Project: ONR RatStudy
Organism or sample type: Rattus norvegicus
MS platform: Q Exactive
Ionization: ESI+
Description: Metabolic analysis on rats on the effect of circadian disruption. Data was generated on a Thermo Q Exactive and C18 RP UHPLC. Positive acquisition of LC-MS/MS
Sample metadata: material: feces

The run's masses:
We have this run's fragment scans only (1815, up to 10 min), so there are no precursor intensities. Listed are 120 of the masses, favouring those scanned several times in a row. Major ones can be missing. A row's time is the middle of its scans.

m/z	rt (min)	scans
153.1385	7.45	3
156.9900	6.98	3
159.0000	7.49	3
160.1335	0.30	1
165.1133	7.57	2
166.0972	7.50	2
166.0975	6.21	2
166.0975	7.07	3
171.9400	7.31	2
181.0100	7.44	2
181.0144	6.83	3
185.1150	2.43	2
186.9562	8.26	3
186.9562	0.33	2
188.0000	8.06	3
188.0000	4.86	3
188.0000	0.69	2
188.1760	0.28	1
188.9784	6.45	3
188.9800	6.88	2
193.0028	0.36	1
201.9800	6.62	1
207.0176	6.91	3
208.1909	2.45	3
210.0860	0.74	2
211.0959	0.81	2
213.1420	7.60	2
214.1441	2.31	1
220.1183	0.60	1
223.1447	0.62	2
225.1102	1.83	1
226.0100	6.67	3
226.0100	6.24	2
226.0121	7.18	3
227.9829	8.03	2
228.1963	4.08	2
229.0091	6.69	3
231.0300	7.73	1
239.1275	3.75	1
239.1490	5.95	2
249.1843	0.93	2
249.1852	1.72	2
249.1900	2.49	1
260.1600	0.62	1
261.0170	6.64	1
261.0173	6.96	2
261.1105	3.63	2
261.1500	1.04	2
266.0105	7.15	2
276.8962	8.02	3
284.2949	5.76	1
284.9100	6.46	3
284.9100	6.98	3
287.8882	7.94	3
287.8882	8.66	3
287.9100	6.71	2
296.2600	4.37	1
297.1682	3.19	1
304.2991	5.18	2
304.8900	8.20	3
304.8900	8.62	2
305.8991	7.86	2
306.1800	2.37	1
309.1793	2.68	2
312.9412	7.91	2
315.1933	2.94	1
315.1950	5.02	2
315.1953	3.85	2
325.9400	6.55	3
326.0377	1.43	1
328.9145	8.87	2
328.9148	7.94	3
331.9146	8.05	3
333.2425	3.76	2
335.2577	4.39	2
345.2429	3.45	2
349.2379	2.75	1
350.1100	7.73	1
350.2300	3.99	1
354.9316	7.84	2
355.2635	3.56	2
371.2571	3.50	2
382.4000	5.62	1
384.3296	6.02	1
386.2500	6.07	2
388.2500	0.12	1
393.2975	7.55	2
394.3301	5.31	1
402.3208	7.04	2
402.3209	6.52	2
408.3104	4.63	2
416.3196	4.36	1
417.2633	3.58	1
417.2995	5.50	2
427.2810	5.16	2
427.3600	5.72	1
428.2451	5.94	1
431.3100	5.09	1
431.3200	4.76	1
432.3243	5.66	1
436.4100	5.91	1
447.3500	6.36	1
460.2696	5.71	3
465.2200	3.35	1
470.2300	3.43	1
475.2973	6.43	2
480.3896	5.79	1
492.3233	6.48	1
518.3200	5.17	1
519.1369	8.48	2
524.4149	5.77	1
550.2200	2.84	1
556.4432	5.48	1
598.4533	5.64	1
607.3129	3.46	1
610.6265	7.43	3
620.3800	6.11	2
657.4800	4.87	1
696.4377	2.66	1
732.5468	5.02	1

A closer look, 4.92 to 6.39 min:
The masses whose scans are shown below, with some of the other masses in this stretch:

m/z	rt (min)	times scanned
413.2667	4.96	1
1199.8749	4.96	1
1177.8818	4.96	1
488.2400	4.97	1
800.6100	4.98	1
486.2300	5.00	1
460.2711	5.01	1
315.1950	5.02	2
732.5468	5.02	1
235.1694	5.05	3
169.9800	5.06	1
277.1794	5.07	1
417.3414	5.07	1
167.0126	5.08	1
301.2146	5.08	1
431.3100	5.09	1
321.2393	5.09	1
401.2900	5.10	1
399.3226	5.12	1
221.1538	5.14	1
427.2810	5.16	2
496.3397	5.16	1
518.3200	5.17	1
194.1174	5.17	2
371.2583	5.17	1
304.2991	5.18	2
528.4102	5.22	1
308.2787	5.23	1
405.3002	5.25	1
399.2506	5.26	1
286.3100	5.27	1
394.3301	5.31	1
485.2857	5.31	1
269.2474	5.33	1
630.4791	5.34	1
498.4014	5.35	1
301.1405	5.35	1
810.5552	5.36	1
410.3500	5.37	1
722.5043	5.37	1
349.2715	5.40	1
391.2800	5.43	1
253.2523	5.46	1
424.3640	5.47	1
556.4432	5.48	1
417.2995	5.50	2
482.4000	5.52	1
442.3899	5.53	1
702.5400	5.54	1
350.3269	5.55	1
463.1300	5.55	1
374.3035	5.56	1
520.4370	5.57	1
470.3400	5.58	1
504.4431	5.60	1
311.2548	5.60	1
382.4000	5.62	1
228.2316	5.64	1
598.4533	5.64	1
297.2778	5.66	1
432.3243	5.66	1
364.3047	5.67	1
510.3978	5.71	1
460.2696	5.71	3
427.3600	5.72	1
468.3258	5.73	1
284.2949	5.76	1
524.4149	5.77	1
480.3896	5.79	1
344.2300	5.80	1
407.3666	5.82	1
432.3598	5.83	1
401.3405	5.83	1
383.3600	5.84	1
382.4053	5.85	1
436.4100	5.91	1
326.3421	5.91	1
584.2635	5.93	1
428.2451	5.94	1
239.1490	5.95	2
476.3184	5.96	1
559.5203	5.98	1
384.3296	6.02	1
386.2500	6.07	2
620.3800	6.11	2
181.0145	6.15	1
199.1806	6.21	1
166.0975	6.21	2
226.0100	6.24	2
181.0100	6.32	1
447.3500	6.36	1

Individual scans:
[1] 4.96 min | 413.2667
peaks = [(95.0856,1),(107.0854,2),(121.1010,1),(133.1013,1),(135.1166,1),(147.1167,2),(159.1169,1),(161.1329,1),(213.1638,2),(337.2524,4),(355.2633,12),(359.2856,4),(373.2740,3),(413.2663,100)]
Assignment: Tentatively 7alpha-hydroxy-3-oxo-5beta-cholan-24-oate, CC(CCC(=O)O)C1CCC2C3C(O)CC4CC(=O)CCC4(C)C3CCC12C or a related isomer (C24H38O4, [M+Na]+). Class: Steroids and steroid derivatives. Another ion of the same compound would help confirm this.
Peak formulas, by exact mass: 413.2663 = C24H38NaO4+ (precursor) | 373.2740 = C24H37O3+ (HNaO lost) | 355.2633 = C24H35O2+ | 213.1638 = C16H21+ | 161.1329 = C12H17+ | 159.1169 = C12H15+ | 147.1167 = C11H15+ | 135.1166 = C10H15+ | 133.1013 = C10H13+ | 121.1010 = C9H13+ | 107.0854 = C8H11+ | 95.0856 = C7H11+

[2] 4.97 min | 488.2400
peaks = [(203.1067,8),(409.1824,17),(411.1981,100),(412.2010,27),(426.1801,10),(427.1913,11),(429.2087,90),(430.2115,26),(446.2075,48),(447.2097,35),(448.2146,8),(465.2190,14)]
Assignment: Candidate ion formulas, none certain: C30H34NO5+, score 0.08.

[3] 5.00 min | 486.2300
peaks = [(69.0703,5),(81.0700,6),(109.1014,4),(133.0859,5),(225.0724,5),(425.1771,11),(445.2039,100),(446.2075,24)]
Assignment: By mass alone: 81.0700 C6H9+. Candidate ion formulas, none certain: C30H32NO5+, score 0.10.

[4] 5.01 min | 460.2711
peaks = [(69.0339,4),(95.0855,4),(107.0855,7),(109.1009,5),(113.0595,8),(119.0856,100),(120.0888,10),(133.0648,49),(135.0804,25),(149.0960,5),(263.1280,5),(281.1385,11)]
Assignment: Ion C26H38NO6+, likely [M+NH4]+ of C26H34O6; structure open.
Peak formulas, by exact mass: 281.1385 = C15H21O5+ | 263.1280 = C15H19O4+ | 149.0960 = C10H13O+ | 135.0804 = C9H11O+ | 133.0648 = C9H9O+ | 119.0856 = C9H11+ | 113.0595 = C6H9O2+ | 109.1009 = C8H13+ | 107.0855 = C8H11+ | 95.0855 = C7H11+ | 69.0339 = C4H5O+

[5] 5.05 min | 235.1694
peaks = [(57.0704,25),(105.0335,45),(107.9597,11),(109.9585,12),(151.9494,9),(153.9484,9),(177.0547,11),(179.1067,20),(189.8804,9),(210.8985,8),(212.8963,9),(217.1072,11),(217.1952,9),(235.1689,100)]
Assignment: Ion C15H23O2+, likely [M+H]+ of C15H22O2; structure open.

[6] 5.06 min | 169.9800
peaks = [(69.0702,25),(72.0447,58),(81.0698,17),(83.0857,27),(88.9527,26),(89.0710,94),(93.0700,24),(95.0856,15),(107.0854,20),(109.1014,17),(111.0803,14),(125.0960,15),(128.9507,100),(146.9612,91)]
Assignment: No confident match or formula.

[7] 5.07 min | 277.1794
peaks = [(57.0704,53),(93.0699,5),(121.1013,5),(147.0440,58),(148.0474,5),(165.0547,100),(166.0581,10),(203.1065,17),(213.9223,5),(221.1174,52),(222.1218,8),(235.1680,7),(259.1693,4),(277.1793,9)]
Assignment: Likely 3,5-Di-tert-butyl-4-hydroxycinnamic acid, (E)-, CC(C)(C)c1cc(C=CC(=O)O)cc(C(C)(C)C)c1O (C17H24O3, [M+H]+). Class: Cinnamic acids and derivatives.
Peak formulas, by exact mass: 277.1793 = C17H25O3+ (precursor) | 259.1693 = C17H23O2+ (H2O lost) | 235.1680 = C15H23O2+ (C2H2O lost) | 221.1174 = C13H17O3+ from *c1cc(C=CC(=O)O)cc(C(C)(C)C)c1O | 203.1065 = C13H15O2+ (C4H10O lost) | 165.0547 = C9H9O3+ | 147.0440 = C9H7O2+ coumaroyl acylium | 121.1013 = C9H13+ | 93.0699 = C7H9+ | 57.0704 = C4H9+ from *C(C)(C)C
Chance of each structure for C17H24O3 [M+H]+: 3,5-Di-tert-butyl-4-hydroxycinnamic acid, (E)-, CC(C)(C)c1cc(C=CC(=O)O)cc(C(C)(C)C)c1O (0.71) | 6,8-ditert-butyl-2-hydroxy-2,3-dihydrochromen-4-one, CC(C)(C)c1cc2c(c(C(C)(C)C)c1)OC(O)CC2=O (0.04) | something else (0.25)

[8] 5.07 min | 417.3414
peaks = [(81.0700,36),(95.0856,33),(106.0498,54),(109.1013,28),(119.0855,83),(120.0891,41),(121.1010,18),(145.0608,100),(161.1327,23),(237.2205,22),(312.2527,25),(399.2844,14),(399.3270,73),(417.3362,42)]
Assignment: By mass alone: 161.1327 C12H17+, 121.1010 C9H13+, 119.0855 C9H11+, 109.1013 C8H13+, 106.0498 C3H8NO3+, 95.0856 C7H11+, 81.0700 C6H9+.

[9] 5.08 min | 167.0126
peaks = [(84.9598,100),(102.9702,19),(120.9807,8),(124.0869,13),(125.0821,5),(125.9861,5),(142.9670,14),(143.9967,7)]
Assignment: Reads as calcium adduct ion (CaC5H7N2O2+).

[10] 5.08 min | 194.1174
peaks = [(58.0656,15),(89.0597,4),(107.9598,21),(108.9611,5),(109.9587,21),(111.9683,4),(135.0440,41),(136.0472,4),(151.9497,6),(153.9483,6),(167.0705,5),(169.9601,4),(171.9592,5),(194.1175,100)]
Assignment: Ion C11H16NO2+, likely [M+H]+ of C11H15NO2; structure open.

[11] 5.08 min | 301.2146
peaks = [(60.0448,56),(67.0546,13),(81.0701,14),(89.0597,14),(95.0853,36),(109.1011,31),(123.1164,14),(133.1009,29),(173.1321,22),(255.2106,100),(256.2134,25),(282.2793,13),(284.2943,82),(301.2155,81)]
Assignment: Ion formula C18H30NaO2+; adduct and structure open. Another ion of the same compound would help confirm this.

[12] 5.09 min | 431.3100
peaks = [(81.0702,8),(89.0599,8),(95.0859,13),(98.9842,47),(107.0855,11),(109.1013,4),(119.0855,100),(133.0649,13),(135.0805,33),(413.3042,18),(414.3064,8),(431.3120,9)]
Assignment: Ion C22H43N2O6+, likely [M+H]+ of C22H42N2O6; structure open. Class: Carboxylic acids and derivatives. A better scan would help confirm this.
Peak formulas, by exact mass: 431.3120 = C22H43N2O6+ (precursor) | 135.0805 = C9H11O+ | 133.0649 = C9H9O+ | 119.0855 = C9H11+ | 109.1013 = C8H13+ | 107.0855 = C8H11+ | 95.0859 = C7H11+ | 81.0702 = C6H9+

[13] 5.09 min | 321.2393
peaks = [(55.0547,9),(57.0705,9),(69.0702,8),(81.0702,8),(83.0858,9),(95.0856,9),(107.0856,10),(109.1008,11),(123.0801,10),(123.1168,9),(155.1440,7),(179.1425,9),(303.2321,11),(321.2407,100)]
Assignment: Ion formula probably C18H34NaO3+. The call may need more than this one scan.
Peak formulas, by exact mass: 321.2407 = C18H34NaO3+ (precursor) | 179.1425 = C12H19O+ | 155.1440 = C10H19O+ | 123.1168 = C9H15+ | 123.0801 = C8H11O+ | 109.1008 = C8H13+ | 107.0856 = C8H11+ | 95.0856 = C7H11+ | 83.0858 = C6H11+ | 81.0702 = C6H9+ | 69.0702 = C5H9+ | 57.0705 = C4H9+ | 55.0547 = C4H7+
Chance of each structure for C18H34O3 [M+Na]+: FA 18:1+1O, CCCCCCCCC1OC1CCCCCCCC(=O)O (0.23) | something else (0.77)

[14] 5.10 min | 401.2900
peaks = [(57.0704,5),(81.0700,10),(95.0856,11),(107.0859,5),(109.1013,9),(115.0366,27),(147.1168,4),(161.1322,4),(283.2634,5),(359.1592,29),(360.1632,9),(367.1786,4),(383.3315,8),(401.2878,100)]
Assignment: Ion C20H42NaO6+, likely [M+Na]+ of C20H42O6; structure open. A better scan would help confirm this.
Peak formulas, by exact mass: 401.2878 = C20H42NaO6+ (precursor) | 283.2634 = C18H35O2+ | 161.1322 = C12H17+ | 147.1168 = C11H15+ | 115.0366 = C3H8NaO3+ | 109.1013 = C8H13+ | 107.0859 = C8H11+ | 95.0856 = C7H11+ | 81.0700 = C6H9+ | 57.0704 = C4H9+

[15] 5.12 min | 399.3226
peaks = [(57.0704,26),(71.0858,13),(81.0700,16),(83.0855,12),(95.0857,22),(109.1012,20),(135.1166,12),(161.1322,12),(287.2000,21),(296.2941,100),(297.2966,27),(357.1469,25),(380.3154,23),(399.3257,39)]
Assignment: By mass alone: 161.1322 C12H17+, 135.1166 C10H15+, 109.1012 C8H13+, 95.0857 C7H11+, 83.0855 C6H11+, 81.0700 C6H9+, 71.0858 C5H11+, 57.0704 C4H9+. Candidate ion formulas, none certain: C22H43N2O4+, score 0.17.

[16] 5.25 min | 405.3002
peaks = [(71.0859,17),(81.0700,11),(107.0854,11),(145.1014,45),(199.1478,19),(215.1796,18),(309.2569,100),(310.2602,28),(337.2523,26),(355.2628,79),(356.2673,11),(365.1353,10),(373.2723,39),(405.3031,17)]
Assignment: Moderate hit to methyl (3alpha)-3-hydroxy-12-oxocholan-24-oate, COC(=O)CCC(C)C1CCC2C3CCC4CC(O)CCC4(C)C3CC(=O)C12C; C25H40O4 as [M+H]+. The formula is firmer than the structure. (Lipids and lipid-like molecules > Steroids and steroid derivatives).
Peak formulas, by exact mass: 405.3031 = C25H41O4+ (precursor) | 373.2723 = C24H37O3+ (CH4O lost) | 355.2628 = C24H35O2+ | 337.2523 = C24H33O+ | 309.2569 = C23H33+ | 215.1796 = C16H23+ | 199.1478 = C15H19+ | 145.1014 = C11H13+ | 107.0854 = C8H11+ | 81.0700 = C6H9+

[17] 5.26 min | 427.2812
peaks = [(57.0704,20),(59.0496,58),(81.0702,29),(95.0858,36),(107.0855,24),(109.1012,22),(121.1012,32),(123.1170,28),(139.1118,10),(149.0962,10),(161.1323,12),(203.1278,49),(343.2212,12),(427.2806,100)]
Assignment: Ion C25H40NaO4+, likely [M+Na]+ of C25H40O4; structure open. A better scan would help confirm this.
Peak formulas, by exact mass: 427.2806 = C25H40NaO4+ (precursor) | 203.1278 = C10H19O4+ | 161.1323 = C12H17+ | 149.0962 = C10H13O+ | 139.1118 = C9H15O+ | 123.1170 = C9H15+ | 121.1012 = C9H13+ | 109.1012 = C8H13+ | 107.0855 = C8H11+ | 95.0858 = C7H11+ | 81.0702 = C6H9+ | 59.0496 = C3H7O+ | 57.0704 = C4H9+

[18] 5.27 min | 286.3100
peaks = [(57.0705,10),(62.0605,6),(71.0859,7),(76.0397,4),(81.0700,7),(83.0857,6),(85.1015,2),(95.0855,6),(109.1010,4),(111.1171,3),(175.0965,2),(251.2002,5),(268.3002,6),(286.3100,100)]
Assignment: Ion C18H40NO+, likely [M+H]+ of C18H39NO; structure open.
Peak formulas, by exact mass: 286.3100 = C18H40NO+ (precursor) | 268.3002 = C18H38N+ (H2O lost) | 111.1171 = C8H15+ | 109.1010 = C8H13+ | 95.0855 = C7H11+ | 85.1015 = C6H13+ | 83.0857 = C6H11+ | 81.0700 = C6H9+ | 71.0859 = C5H11+ | 62.0605 = C2H8NO+ | 57.0705 = C4H9+

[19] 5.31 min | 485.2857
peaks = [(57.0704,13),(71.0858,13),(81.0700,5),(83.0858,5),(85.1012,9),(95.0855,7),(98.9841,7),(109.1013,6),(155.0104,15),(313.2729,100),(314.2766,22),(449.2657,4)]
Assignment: Level 3: C22H45O9P | [M+H]+ | LPG 16:0 or isomer. Belongs to lysophosphatidylglycerol.
Peak formulas, by exact mass: 449.2657 = C22H42O7P+ (2 H2O lost) | 313.2729 = C19H37O3+ | 155.0104 = C3H8O5P+ | 109.1013 = C8H13+

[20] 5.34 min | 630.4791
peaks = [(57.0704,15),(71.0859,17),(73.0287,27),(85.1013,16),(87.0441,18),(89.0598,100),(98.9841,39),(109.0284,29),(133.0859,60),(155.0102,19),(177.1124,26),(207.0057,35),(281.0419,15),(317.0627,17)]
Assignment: Ion C31H68NO11+, likely [M+NH4]+ of C31H64O11; structure open. Class: Organooxygen compounds.
Peak formulas, by exact mass: 177.1124 = C8H17O4+ | 133.0859 = C6H13O3+ | 109.0284 = C6H5O2+ | 89.0598 = C4H9O2+ | 87.0441 = C4H7O2+ | 85.1013 = C6H13+ | 73.0287 = C3H5O2+ | 71.0859 = C5H11+ | 57.0704 = C4H9+
Chance of each structure for C31H64O11 [M+NH4]+: CCCCCCCCCCCOCCOCCOCCOCCOCCOCCOCCOCCOCCOCCO (0.45) | CCCCCC(CCCCC)OCCOCCOCCOCCOCCOCCOCCOCCOCCOCCO (0.07) | something else (0.48)

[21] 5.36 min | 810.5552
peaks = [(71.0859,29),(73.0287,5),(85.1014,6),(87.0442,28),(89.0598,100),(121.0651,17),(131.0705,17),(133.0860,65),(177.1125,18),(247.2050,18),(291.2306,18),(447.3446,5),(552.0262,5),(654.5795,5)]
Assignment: Ion C41H80NO14+, likely [M+NH4]+ of C41H76O14; structure open. Class: Phenol ethers.
Peak formulas, by exact mass: 291.2306 = C19H31O2+ | 247.2050 = C17H27O+ | 177.1125 = C8H17O4+ | 133.0860 = C6H13O3+ | 131.0705 = C6H11O3+ | 121.0651 = C8H9O+ | 89.0598 = C4H9O2+ | 87.0442 = C4H7O2+ | 85.1014 = C6H13+ | 73.0287 = C3H5O2+ | 71.0859 = C5H11+
Chance of each structure for C41H76O14 [M+NH4]+: CCCCCCCCCc1ccc(OCCOCCOCCOCCOCCOCCOCCOCCOCCOCCOCCOCCOCCO)cc1 (0.46) | CCCCCCC(C)(C)c1ccc(OCCOCCOCCOCCOCCOCCOCCOCCOCCOCCOCCOCCOCCO)cc1 (0.07) | CCC(C)CCC(CC)c1ccc(OCCOCCOCCOCCOCCOCCOCCOCCOCCOCCOCCOCCOCCO)cc1 (0.05) | CCCCCC(C)(CC)c1ccc(OCCOCCOCCOCCOCCOCCOCCOCCOCCOCCOCCOCCOCCO)cc1 (0.04) | something else (0.38)

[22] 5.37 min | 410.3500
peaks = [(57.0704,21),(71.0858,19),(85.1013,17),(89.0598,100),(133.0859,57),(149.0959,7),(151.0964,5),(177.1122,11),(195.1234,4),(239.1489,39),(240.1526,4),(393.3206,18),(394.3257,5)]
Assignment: Tentatively 2-[2-[2-[2-(2-undecoxyethoxy)ethoxy]ethoxy]ethoxy]ethanol, CCCCCCCCCCCOCCOCCOCCOCCOCCO or a related isomer (C21H44O6, [M+NH4]+). Class: Organooxygen compounds.
Peak formulas, by exact mass: 393.3206 = C21H45O6+ (NH3 lost) | 239.1489 = C10H23O6+ | 195.1234 = C8H19O5+ | 151.0964 = C6H15O4+ | 149.0959 = C10H13O+ | 85.1013 = C6H13+ | 71.0858 = C5H11+ | 57.0704 = C4H9+

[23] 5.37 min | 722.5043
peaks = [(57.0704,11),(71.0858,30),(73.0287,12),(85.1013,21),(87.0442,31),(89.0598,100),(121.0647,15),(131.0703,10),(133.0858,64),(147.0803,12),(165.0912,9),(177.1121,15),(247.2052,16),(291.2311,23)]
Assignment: Tentatively CCCCCCCCCc1ccc(OCCOCCOCCOCCOCCOCCOCCOCCOCCOCCOCCO)cc1 or a related isomer (C37H68O12, [M+NH4]+). Class: Phenol ethers.
Peak formulas, by exact mass: 291.2311 = C19H31O2+ | 247.2052 = C17H27O+ | 177.1121 = C8H17O4+ | 165.0912 = C10H13O2+ | 147.0803 = C10H11O+ | 133.0858 = C6H13O3+ | 131.0703 = C6H11O3+ | 121.0647 = C8H9O+ | 89.0598 = C4H9O2+ | 87.0442 = C4H7O2+ | 85.1013 = C6H13+ | 73.0287 = C3H5O2+ | 71.0858 = C5H11+ | 57.0704 = C4H9+
Chance of each structure for C37H68O12 [M+NH4]+: CCCCCCCCCc1ccc(OCCOCCOCCOCCOCCOCCOCCOCCOCCOCCOCCO)cc1 (0.37) | CCCCCCC(C)(C)c1ccc(OCCOCCOCCOCCOCCOCCOCCOCCOCCOCCOCCO)cc1 (0.11) | CCC(C)CCC(CC)c1ccc(OCCOCCOCCOCCOCCOCCOCCOCCOCCOCCOCCO)cc1 (0.06) | something else (0.46)

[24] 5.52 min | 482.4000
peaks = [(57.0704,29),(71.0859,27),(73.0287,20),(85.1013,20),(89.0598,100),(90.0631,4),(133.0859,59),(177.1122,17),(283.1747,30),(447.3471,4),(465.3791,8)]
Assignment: Ion formula C32H52NO2+; adduct and structure open. Another ion of the same compound would help confirm this.
Peak formulas, by exact mass: 85.1013 = C6H13+ | 73.0287 = C3H5O2+ | 71.0859 = C5H11+ | 57.0704 = C4H9+

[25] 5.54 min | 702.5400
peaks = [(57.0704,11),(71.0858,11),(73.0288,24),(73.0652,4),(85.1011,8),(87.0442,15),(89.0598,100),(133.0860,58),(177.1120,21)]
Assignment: Ion C35H76NO12+, likely [M+NH4]+ of C35H72O12; structure open. Class: Organooxygen compounds.
Peak formulas, by exact mass: 177.1120 = C8H17O4+ | 133.0860 = C6H13O3+ | 89.0598 = C4H9O2+ | 87.0442 = C4H7O2+ | 85.1011 = C6H13+ | 73.0652 = C4H9O+ | 73.0288 = C3H5O2+ | 71.0858 = C5H11+ | 57.0704 = C4H9+

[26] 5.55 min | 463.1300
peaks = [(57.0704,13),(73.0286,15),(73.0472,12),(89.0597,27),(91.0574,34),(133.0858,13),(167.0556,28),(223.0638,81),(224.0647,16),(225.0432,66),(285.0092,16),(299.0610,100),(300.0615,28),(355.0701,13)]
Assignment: Reads as siloxane background ion.

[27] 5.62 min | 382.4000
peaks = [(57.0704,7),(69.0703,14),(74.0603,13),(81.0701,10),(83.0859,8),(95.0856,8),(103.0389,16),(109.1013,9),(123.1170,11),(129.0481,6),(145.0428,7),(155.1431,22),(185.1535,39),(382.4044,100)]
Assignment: By mass alone: 123.1170 C9H15+, 109.1013 C8H13+, 103.0389 C4H7O3+, 95.0856 C7H11+, 83.0859 C6H11+, 81.0701 C6H9+, 74.0603 C3H8NO+, 69.0703 C5H9+, 57.0704 C4H9+.

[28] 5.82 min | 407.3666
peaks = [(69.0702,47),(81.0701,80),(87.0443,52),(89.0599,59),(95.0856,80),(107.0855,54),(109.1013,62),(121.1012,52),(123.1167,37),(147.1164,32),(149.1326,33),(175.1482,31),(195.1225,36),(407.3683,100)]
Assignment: Ion formula C30H47+; adduct and structure open. A better scan would help confirm this.
Peak formulas, by exact mass: 407.3683 = C30H47+ (precursor) | 175.1482 = C13H19+ | 149.1326 = C11H17+ | 147.1164 = C11H15+ | 123.1167 = C9H15+ | 121.1012 = C9H13+ | 109.1013 = C8H13+ | 107.0855 = C8H11+ | 95.0856 = C7H11+ | 81.0701 = C6H9+ | 69.0702 = C5H9+

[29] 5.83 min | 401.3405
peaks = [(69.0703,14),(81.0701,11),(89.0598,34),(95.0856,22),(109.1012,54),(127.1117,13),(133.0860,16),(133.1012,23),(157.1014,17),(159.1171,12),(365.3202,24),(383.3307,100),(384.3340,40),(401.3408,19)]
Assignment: Ion C27H45O2+, likely [M+H]+ of C27H44O2; structure open. Class: Steroids and steroid derivatives.
Peak formulas, by exact mass: 401.3408 = C27H45O2+ (precursor) | 383.3307 = C27H43O+ (H2O lost) | 365.3202 = C27H41+ (2 H2O lost) | 159.1171 = C12H15+ | 157.1014 = C12H13+ | 133.1012 = C10H13+ | 127.1117 = C8H15O+ | 109.1012 = C8H13+ | 95.0856 = C7H11+ | 81.0701 = C6H9+ | 69.0703 = C5H9+
Chance of each structure for C27H44O2 [M+H]+: CC(C)CCCC(C)C1CC(=O)C2C3=CCC4CC(O)CCC4(C)C3CCC21C (0.17) | 7-Oxocholesterol, CC(C)CCCC(C)C1CCC2C3C(=O)C=C4CC(O)CCC4(C)C3CCC12C (0.10) | alfacalcidol, C=C1C(=CC=C2CCCC3(C)C2CCC3C(C)CCCC(C)C)CC(O)CC1O (0.05) | cholesta-5,7-dien-3beta,25-diol, CC(CCCC(C)(C)O)C1CCC2C3=CC=C4CC(O)CCC4(C)C3CCC21C (0.05) | CC(C)CCCC(C)C1CCC2C3C=CC45OC4C(O)CCC5(C)C3CCC12C (0.03) | something else (0.60)

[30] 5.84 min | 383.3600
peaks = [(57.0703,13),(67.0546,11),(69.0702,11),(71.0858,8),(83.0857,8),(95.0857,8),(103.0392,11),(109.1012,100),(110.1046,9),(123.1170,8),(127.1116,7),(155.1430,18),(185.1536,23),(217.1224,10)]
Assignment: By mass alone: 123.1170 C9H15+, 109.1012 C8H13+, 103.0392 C4H7O3+, 95.0857 C7H11+, 83.0857 C6H11+, 71.0858 C5H11+, 69.0702 C5H9+, 67.0546 C5H7+, 57.0703 C4H9+.

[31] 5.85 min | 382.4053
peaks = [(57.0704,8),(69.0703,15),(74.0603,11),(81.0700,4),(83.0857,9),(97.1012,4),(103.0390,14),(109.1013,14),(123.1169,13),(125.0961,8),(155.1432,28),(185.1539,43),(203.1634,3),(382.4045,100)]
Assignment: By mass alone: 123.1169 C9H15+, 109.1013 C8H13+, 103.0390 C4H7O3+, 97.1012 C7H13+, 83.0857 C6H11+, 81.0700 C6H9+, 74.0603 C3H8NO+, 69.0703 C5H9+, 57.0704 C4H9+.

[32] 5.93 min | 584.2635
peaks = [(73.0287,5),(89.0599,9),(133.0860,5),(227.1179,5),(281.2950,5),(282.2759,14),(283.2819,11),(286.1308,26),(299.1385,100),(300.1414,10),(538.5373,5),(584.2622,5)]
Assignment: By mass alone: 89.0599 C4H9O2+, 73.0287 C3H5O2+.

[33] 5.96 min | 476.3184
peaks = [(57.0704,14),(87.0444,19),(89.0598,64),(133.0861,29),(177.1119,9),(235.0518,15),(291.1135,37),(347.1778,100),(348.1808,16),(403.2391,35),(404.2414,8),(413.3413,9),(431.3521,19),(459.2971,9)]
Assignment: By mass alone: 89.0598 C4H9O2+, 87.0444 C4H7O2+, 57.0704 C4H9+. Possible markers: 89.0598 (polyethylene glycol unit).

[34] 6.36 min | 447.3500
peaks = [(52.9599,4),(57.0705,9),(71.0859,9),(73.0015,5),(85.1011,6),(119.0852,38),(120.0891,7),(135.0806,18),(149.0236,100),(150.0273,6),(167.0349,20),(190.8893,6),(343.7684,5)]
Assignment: By mass alone: 119.0852 C9H11+, 85.1011 C6H13+, 71.0859 C5H11+, 57.0705 C4H9+. Candidate ion formulas, none certain: C25H51O4S+, score 0.37; C28H47O4+, score 0.22. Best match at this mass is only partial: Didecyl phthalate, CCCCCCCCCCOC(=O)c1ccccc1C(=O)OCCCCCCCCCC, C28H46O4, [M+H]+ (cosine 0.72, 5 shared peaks).

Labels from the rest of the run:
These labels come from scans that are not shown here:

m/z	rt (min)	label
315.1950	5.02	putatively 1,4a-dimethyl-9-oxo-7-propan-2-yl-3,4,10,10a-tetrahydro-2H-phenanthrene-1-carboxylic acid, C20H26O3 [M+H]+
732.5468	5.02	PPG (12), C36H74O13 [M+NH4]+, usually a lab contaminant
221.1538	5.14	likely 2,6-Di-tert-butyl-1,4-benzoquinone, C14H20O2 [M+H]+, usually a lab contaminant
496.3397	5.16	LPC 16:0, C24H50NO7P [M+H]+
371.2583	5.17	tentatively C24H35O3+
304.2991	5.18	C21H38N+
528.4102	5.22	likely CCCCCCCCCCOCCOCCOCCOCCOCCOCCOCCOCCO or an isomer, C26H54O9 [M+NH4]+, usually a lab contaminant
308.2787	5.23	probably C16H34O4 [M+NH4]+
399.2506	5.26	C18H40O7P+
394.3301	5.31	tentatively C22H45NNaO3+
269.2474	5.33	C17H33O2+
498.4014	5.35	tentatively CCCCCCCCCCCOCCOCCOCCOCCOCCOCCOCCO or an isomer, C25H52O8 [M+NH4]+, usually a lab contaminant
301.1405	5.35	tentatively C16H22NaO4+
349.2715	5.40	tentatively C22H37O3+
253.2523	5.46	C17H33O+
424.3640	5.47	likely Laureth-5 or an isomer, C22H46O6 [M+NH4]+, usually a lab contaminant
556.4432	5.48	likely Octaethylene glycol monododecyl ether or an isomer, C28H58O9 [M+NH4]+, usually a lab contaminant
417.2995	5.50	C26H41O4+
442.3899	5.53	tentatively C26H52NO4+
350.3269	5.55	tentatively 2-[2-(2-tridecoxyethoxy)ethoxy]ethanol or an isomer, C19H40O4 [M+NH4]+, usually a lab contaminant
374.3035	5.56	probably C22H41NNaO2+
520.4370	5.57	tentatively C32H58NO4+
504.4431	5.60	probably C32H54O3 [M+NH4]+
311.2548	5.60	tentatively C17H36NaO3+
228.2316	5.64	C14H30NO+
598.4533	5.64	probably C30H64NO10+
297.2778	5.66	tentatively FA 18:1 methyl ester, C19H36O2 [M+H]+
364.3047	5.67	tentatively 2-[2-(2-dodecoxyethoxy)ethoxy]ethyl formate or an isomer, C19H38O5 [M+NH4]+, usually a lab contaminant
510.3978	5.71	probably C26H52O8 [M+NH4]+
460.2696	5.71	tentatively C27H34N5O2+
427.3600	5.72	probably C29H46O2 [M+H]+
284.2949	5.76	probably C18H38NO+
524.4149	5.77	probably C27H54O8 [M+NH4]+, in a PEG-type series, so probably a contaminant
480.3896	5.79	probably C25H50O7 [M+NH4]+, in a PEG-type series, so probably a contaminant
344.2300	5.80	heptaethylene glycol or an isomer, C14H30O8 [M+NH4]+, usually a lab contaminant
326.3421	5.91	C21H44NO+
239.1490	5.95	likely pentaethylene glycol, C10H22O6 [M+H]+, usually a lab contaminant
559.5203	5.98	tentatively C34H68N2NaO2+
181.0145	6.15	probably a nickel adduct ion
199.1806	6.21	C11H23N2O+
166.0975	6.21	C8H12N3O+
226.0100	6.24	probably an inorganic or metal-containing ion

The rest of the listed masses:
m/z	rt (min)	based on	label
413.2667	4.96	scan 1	tentatively 7alpha-hydroxy-3-oxo-5beta-cholan-24-oate or an isomer, C24H38O4 [M+Na]+
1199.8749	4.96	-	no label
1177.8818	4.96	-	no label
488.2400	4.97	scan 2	no label
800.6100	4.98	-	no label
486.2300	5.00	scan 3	no label
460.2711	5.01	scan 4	probably C26H34O6 [M+NH4]+
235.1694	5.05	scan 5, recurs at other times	probably C15H22O2 [M+H]+ (perhaps background, or a peak's tail)
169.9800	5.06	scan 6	no label
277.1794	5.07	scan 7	likely 3,5-Di-tert-butyl-4-hydroxycinnamic acid, (E)-, C17H24O3 [M+H]+, usually a lab contaminant
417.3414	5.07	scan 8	no label
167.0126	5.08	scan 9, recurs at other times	probably a calcium adduct ion (perhaps background, or a peak's tail)
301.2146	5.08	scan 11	probably C18H30NaO2+
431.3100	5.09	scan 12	probably C22H42N2O6 [M+H]+
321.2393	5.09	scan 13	tentatively C18H34NaO3+
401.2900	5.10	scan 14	probably C20H42O6 [M+Na]+
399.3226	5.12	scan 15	no label
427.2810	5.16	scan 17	probably C25H40O4 [M+Na]+
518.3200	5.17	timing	probably [M+Na]+ of the molecule that gives 496.3397 (LPC 16:0)
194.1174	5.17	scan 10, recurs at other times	probably C11H15NO2 [M+H]+ (perhaps background, or a peak's tail)
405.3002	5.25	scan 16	tentatively methyl (3alpha)-3-hydroxy-12-oxocholan-24-oate or an isomer, C25H40O4 [M+H]+
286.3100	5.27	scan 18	probably C18H39NO [M+H]+
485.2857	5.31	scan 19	tentatively LPG 16:0 or an isomer, C22H45O9P [M+H]+
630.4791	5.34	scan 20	probably C31H64O11 [M+NH4]+, in a PEG-type series, so probably a contaminant
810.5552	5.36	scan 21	probably C41H76O14 [M+NH4]+
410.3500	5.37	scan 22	tentatively 2-[2-[2-[2-(2-undecoxyethoxy)ethoxy]ethoxy]ethoxy]ethanol or an isomer, C21H44O6 [M+NH4]+, usually a lab contaminant
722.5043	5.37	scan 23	tentatively CCCCCCCCCc1ccc(OCCOCCOCCOCCOCCOCCOCCOCCOCCOCCOCCO)cc1 or an isomer, C37H68O12 [M+NH4]+, usually a lab contaminant
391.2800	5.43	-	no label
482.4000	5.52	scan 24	probably C32H52NO2+
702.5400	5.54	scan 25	probably C35H72O12 [M+NH4]+
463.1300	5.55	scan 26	probably a siloxane background ion
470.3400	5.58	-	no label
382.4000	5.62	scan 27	no label
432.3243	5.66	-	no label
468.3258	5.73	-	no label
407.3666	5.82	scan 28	probably C30H47+
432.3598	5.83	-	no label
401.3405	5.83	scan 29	probably C27H44O2 [M+H]+
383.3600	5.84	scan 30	no label
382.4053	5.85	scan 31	no label
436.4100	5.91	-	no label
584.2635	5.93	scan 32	no label
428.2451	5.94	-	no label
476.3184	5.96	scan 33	no label
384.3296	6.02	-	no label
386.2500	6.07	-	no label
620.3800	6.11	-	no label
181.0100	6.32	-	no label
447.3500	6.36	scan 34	no label

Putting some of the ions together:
- At 5.16 min, 2 masses probably come from one molecule, LPC 16:0 (C24H50NO7P): 496.3397 [M+H]+ and 518.3200 [M+Na]+.